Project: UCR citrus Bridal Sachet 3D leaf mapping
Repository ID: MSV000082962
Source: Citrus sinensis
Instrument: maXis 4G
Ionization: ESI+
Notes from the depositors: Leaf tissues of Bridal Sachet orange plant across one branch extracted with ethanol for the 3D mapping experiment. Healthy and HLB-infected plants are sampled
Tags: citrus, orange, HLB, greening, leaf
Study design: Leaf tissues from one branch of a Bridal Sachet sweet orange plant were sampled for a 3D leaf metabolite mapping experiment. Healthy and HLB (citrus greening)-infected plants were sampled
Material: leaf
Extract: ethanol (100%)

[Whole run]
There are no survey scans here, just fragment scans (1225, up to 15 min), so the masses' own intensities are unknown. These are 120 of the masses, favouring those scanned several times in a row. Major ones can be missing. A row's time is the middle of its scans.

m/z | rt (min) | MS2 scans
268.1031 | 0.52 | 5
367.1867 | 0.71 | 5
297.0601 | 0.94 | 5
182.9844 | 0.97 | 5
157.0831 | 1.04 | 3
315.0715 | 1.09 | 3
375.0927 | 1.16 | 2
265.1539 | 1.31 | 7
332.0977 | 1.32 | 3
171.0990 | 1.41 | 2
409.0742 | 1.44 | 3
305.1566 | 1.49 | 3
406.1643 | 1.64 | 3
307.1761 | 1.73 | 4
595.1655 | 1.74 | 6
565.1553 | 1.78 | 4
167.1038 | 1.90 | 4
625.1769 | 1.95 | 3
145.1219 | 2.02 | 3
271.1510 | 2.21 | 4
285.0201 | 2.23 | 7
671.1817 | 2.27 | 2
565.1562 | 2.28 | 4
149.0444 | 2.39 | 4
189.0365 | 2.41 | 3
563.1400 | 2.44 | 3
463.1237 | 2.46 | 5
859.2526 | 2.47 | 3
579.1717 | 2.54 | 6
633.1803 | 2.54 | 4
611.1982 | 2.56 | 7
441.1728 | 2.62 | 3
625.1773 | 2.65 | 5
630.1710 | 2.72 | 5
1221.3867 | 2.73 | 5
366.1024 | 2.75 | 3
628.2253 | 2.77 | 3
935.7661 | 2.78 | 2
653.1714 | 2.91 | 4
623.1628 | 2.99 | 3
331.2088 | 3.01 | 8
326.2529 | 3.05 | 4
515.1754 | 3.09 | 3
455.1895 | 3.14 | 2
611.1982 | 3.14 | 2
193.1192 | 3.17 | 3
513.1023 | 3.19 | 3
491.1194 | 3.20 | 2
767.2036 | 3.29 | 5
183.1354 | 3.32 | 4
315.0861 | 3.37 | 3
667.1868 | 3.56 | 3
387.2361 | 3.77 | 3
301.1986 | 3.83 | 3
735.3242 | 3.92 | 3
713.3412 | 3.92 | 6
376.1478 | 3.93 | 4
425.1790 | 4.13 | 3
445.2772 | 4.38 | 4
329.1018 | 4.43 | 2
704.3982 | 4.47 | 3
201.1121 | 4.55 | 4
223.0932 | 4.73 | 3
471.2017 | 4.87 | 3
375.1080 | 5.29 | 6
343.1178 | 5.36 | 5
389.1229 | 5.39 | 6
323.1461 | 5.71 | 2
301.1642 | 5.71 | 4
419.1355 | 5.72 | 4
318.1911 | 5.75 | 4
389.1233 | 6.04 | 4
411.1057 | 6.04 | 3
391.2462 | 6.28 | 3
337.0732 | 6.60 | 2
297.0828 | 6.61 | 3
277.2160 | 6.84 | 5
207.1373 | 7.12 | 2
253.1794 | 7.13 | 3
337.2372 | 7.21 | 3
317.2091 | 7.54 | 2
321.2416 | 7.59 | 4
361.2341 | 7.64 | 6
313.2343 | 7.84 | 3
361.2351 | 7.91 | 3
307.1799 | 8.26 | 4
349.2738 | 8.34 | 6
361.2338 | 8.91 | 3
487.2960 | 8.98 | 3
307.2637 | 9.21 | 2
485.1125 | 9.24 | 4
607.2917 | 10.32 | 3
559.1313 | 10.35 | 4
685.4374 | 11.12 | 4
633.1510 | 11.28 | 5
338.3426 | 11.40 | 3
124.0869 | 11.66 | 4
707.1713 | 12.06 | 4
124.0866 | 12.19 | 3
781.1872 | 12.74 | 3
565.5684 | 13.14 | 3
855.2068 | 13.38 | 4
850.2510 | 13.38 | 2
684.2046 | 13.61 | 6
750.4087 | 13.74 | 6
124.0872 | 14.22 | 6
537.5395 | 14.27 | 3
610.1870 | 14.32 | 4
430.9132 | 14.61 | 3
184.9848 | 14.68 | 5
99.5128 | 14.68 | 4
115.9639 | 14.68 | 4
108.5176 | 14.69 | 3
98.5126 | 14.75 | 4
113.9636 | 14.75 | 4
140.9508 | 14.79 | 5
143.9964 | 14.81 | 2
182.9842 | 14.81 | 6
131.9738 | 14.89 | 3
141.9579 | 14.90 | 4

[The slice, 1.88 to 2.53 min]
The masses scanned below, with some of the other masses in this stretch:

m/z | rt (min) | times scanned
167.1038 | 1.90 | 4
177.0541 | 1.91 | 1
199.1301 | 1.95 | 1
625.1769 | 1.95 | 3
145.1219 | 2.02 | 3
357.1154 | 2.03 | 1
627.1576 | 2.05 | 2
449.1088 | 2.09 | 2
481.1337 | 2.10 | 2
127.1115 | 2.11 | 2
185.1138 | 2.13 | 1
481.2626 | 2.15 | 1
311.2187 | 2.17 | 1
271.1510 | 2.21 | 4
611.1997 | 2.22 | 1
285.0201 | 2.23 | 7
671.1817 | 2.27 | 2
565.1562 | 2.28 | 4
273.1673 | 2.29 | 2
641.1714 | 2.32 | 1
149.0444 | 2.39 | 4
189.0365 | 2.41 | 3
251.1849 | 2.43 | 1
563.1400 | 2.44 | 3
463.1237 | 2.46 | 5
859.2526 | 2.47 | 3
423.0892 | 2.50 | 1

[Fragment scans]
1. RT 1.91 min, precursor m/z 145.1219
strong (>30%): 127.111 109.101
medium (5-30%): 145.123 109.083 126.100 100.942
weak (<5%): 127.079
C8H17O2+; most likely C8H16O2 as [M+H]+. No structure assigned. Estimated probability 0.83.
Structure candidates for C8H16O2 [M+H]+, most likely first: Tetrahydro-2,5-dimethyl-2H-pyranmethanol, CC1CCC(C)(CO)OC1 (0.13); other (0.87)
Peak formulas, by exact mass: 145.123 C8H17O2+ (precursor); 127.111 C8H15O+ (H2O lost); 109.101 C8H13+ (2 H2O lost)

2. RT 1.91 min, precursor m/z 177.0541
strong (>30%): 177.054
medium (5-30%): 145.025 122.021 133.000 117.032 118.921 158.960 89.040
C10H9O3+; most likely C10H8O3 as [M+H]+. No structure assigned.

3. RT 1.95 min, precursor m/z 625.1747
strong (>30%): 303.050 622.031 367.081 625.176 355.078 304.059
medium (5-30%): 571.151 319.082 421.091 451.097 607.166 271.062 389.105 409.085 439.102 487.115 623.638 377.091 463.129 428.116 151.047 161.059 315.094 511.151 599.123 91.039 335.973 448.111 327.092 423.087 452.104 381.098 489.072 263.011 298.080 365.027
Best ion formula, uncertain: C28H33O16+. Estimated probability 0.90.
Structure candidates for C28H32O16 [M+H]+, most likely first: COc1ccc(-c2cc(=O)c3c(O)c(C4OC(CO)C(O)C(O)C4O)c(O)c(C4OC(CO)C(O)C(O)C4O)c3o2)cc1O (0.08); COc1cc(-c2cc(=O)c3c(O)c(C4OC(CO)C(O)C(O)C4O)c(O)c(C4OC(CO)C(O)C(O)C4O)c3o2)ccc1O (0.05); O=c1c(OC2CC(CO)C(OC3OC(CO)C(O)C(O)C3O)C(O)C2O)c(-c2ccc(O)c(O)c2)oc2cc(O)cc(O)c12 (0.04); other (0.83)
Peak formulas, by exact mass: 625.176 C28H33O16+ (precursor); 607.166 C28H31O15+ (H2O lost); 423.087 C19H19O11+; 389.105 C16H21O11+; 377.091 C11H21O14+; 367.081 C20H15O7+; 355.078 C19H15O7+; 327.092 C11H19O11+; 319.082 C16H15O7+; 303.050 C15H11O7+; 161.059 C10H9O2+; 91.039 C3H7O3+

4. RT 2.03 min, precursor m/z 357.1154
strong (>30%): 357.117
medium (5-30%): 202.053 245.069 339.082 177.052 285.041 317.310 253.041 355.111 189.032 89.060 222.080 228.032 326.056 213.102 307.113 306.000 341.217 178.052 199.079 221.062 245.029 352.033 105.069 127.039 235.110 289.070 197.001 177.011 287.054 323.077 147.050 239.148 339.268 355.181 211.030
Composition C14H22NaO9+; not identified further. Another ion of the same compound would help confirm this.

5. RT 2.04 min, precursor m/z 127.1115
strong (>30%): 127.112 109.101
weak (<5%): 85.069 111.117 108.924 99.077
C8H15O+; most likely C8H14O as [M+H]+. No structure assigned. Estimated probability 0.88.
Peak formulas, by exact mass: 127.112 C8H15O+ (precursor); 109.101 C8H13+ (H2O lost)

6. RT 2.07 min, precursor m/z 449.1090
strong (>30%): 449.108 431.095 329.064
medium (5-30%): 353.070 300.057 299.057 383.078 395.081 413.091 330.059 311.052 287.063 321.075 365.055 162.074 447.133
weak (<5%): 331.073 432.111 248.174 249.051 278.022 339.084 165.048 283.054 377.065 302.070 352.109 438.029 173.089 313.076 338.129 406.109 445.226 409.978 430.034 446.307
Composition C21H21O11+; not identified further. Estimated probability 1.00. Likely class: Flavonoids.
Peak formulas, by exact mass: 449.108 C21H21O11+ (precursor); 431.095 C21H19O10+ (H2O lost); 383.078 C20H15O8+; 377.065 C21H13O7+; 339.084 C19H15O6+; 329.064 C17H13O7+; 321.075 C19H13O5+; 311.052 C17H11O6+; 299.057 C9H15O11+

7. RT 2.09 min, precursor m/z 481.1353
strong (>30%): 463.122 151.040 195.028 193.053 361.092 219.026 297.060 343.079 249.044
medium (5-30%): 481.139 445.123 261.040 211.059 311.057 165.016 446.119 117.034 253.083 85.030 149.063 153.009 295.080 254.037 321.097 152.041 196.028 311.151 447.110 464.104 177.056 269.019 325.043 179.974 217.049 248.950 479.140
Best ion formula, uncertain: C22H25O12+. Another ion of the same compound would help confirm this. Estimated probability 0.53.
Peak formulas, by exact mass: 463.122 C22H23O11+ (H2O lost); 361.092 C18H17O8+; 343.079 C18H15O7+; 321.097 C16H17O7+; 311.057 C10H15O11+; 297.060 C13H13O8+; 295.080 C14H15O7+; 261.040 C13H9O6+; 253.083 C16H13O3+; 219.026 C11H7O5+; 217.049 C12H9O4+; 211.059 C10H11O5+; 195.028 C9H7O5+; 165.016 C8H5O4+; 151.040 C8H7O3+; 117.034 C8H5O+

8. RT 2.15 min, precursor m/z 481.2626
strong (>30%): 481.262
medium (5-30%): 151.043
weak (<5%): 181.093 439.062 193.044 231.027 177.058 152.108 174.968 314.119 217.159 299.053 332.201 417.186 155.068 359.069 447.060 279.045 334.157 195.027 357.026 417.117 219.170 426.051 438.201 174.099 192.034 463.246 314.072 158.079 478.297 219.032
Composition C20H42NaO11+; not identified further. Another ion of the same compound would help confirm this.

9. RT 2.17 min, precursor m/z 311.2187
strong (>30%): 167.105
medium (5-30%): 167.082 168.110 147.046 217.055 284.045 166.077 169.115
Best ion formula, uncertain: C16H32NaO4+. Estimated probability 0.84.
Peak formulas, by exact mass: 167.105 C10H15O2+

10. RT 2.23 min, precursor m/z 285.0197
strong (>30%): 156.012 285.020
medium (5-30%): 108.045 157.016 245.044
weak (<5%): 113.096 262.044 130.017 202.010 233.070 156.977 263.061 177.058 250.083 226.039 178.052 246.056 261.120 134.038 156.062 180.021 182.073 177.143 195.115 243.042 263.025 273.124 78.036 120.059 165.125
Tentatively Sulfachloropyridazine, Nc1ccc(S(=O)(=O)Nc2ccc(Cl)nn2)cc1 (C10H9ClN4O2S, [M+H]+). Estimated probability 0.56.
Structure candidates for C10H9ClN4O2S [M+H]+, most likely first: Sulfachloropyridazine, Nc1ccc(S(=O)(=O)Nc2ccc(Cl)nn2)cc1 (0.56); Sulfaclozine, Nc1ccc(S(=O)(=O)Nc2cncc(Cl)n2)cc1 (0.36); other (0.08)
Peak formulas, by exact mass: 285.020 C10H10ClN4O2S+ (precursor); 202.010 C8H9ClNOS+ (C2HN3O lost); 156.012 C6H6NO2S+; 130.017 C4H5ClN3+; 108.045 C6H6NO+

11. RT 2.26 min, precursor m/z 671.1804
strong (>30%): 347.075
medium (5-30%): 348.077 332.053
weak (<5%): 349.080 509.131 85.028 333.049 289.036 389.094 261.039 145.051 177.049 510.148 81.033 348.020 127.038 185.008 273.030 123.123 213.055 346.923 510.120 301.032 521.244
C29H35O18+; most likely C29H34O18 as [M+H]+. No structure assigned. Estimated probability 0.98.
Structure candidates for C29H34O18 [M+H]+, most likely first: COc1cc(-c2oc3cc(O)c(OC)c(O)c3c(=O)c2OC2OC(COC3OC(CO)C(O)C(O)C3O)C(O)C(O)C2O)ccc1O (0.08); Limocitrin 3-O-sophoroside, COc1cc(-c2oc3c(OC)c(O)cc(O)c3c(=O)c2OC2OC(CO)C(O)C(O)C2OC2OC(CO)C(O)C(O)C2O)ccc1O (0.03); COc1cc(-c2oc3c(OC)c(O)cc(O)c3c(=O)c2OC2OC(COC3OC(CO)C(O)C(O)C3O)C(O)C(O)C2O)ccc1O (in silico) (0.03); other (0.86)
Peak formulas, by exact mass: 347.075 C17H15O8+; 85.028 C4H5O2+

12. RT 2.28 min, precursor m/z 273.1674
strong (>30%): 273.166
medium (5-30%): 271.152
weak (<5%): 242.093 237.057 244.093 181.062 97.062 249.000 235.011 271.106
Best ion formula, uncertain: C12H26NaO5+. Another ion of the same compound would help confirm this.

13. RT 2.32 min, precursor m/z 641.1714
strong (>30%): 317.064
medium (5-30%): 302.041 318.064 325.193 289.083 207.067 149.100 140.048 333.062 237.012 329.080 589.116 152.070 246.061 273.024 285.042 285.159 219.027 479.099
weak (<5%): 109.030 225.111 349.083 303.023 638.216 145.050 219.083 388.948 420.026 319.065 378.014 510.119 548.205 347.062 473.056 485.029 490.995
C28H33O17+; most likely C28H32O17 as [M+H]+. No structure assigned. Estimated probability 0.98.
Structure candidates for C28H32O17 [M+H]+, most likely first: Isorhamnetin 3-gentiobioside, COc1cc(-c2oc3cc(O)cc(O)c3c(=O)c2OC2OC(COC3OC(CO)C(O)C(O)C3O)C(O)C(O)C2O)ccc1O (0.07); Isorhamnetin 3-sophoroside, COc1cc(-c2oc3cc(O)cc(O)c3c(=O)c2OC2OC(CO)C(O)C(O)C2OC2OC(CO)C(O)C(O)C2O)ccc1O (0.04); other (0.89)
Peak formulas, by exact mass: 589.116 C27H25O15+; 349.083 C24H13O3+; 329.080 C21H13O4+; 317.064 C16H13O7+; 289.083 C19H13O3+; 285.042 C8H13O11+; 273.024 C10H9O9+; 225.111 C12H17O4+; 219.027 C11H7O5+; 145.050 C6H9O4+

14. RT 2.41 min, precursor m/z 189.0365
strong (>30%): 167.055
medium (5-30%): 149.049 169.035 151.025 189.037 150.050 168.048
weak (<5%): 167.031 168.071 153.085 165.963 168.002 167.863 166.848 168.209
Reads as siloxane background ion. Estimated probability 0.95.

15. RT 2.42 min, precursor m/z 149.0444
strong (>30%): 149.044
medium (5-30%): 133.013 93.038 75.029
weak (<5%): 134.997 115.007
C6H13S2+; most likely C6H12S2 as [M+H]+. No structure assigned. This scan alone may not settle the call. Estimated probability 0.78.
Structure candidates for C6H12S2 [M+H]+, most likely first: Allyl propyl disulfide, C=CCSSCCC (0.25); CC1=S(C)CCCS1 (0.03); 3,3-dimethyldithiane, CC1(C)CCCSS1 (0.03); other (0.69)
Peak formulas, by exact mass: 149.044 C6H13S2+ (precursor); 133.013 C5H9S2+ (CH4 lost)

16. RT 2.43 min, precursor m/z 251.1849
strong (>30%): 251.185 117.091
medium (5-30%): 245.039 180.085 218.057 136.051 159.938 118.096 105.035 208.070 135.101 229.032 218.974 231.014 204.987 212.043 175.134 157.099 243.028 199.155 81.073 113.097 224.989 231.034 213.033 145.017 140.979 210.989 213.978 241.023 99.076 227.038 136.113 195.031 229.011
Best ion formula, uncertain: C12H27O5+. This scan alone may not settle the call.

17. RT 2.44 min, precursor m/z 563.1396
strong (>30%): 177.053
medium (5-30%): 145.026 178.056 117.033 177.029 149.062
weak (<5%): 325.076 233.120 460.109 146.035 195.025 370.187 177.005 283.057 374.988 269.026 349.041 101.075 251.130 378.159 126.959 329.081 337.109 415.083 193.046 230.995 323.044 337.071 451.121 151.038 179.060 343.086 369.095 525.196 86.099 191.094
Best ion formula, uncertain: C26H27O14+. Estimated probability 0.82.
Structure candidates for C26H26O14 [M+H]+, most likely first: COc1cc(C=CC(=O)OC(C(=O)O)C(O)C(OC(=O)C=Cc2ccc(O)c(OC)c2)C(O)C(=O)O)ccc1O (0.26); COc1cc(C=CC(=O)OC(C(=O)O)C(O)C(O)C(OC(=O)C=Cc2ccc(O)c(OC)c2)C(=O)O)ccc1O (in silico) (0.09); other (0.65)
Peak formulas, by exact mass: 325.076 C11H17O11+; 177.053 C10H9O3+; 145.026 C9H5O2+; 117.033 C8H5O+

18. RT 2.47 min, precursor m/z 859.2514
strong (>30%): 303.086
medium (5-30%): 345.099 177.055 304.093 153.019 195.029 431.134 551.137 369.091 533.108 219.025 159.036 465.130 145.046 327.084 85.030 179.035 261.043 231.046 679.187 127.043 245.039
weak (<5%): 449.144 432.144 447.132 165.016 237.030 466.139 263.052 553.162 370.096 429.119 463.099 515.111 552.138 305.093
C37H47O23+; most likely C37H46O23 as [M+H]+. No structure assigned. Estimated probability 0.89.
Peak formulas, by exact mass: 679.187 C31H35O17+; 551.137 C25H27O14+; 533.108 C21H25O16+; 449.144 C22H25O10+; 345.099 C11H21O12+; 327.084 C18H15O6+; 303.086 C16H15O6+; 261.043 C6H13O11+; 195.029 C9H7O5+; 177.055 C10H9O3+; 165.016 C8H5O4+; 153.019 C7H5O4+

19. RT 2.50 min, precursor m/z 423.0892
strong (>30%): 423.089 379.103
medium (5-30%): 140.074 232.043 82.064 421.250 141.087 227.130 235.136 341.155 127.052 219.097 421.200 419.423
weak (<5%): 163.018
Best ion formula, uncertain: C17H20NaO11+. This scan alone may not settle the call.

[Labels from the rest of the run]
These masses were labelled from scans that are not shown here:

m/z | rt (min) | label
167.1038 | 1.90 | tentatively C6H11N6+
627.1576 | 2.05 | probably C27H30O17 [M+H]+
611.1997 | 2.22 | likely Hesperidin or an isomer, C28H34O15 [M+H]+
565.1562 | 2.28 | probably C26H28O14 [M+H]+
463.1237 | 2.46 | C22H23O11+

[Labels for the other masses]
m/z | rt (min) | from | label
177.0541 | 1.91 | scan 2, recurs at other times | probably C10H8O3 [M+H]+ (perhaps background, or a peak's tail)
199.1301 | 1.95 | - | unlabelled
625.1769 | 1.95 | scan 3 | tentatively C28H33O16+
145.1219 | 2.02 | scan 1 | probably C8H16O2 [M+H]+
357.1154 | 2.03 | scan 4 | probably C14H22NaO9+
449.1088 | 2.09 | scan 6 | C21H21O11+
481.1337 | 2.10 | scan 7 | tentatively C22H25O12+
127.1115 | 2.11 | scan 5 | probably C8H14O [M+H]+
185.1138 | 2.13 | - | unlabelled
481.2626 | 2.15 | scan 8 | probably C20H42NaO11+
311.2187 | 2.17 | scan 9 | tentatively C16H32NaO4+
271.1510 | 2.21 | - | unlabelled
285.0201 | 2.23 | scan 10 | tentatively Sulfachloropyridazine, C10H9ClN4O2S [M+H]+, often an added standard
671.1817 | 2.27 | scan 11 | probably C29H34O18 [M+H]+
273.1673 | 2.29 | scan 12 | tentatively C12H26NaO5+
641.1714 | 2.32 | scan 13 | probably C28H32O17 [M+H]+
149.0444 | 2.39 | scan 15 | probably C6H12S2 [M+H]+
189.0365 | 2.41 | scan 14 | probably a siloxane background ion
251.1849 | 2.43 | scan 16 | tentatively C12H27O5+
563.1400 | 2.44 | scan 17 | tentatively C26H27O14+
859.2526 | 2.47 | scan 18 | probably C37H46O23 [M+H]+
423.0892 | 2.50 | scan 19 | tentatively C17H20NaO11+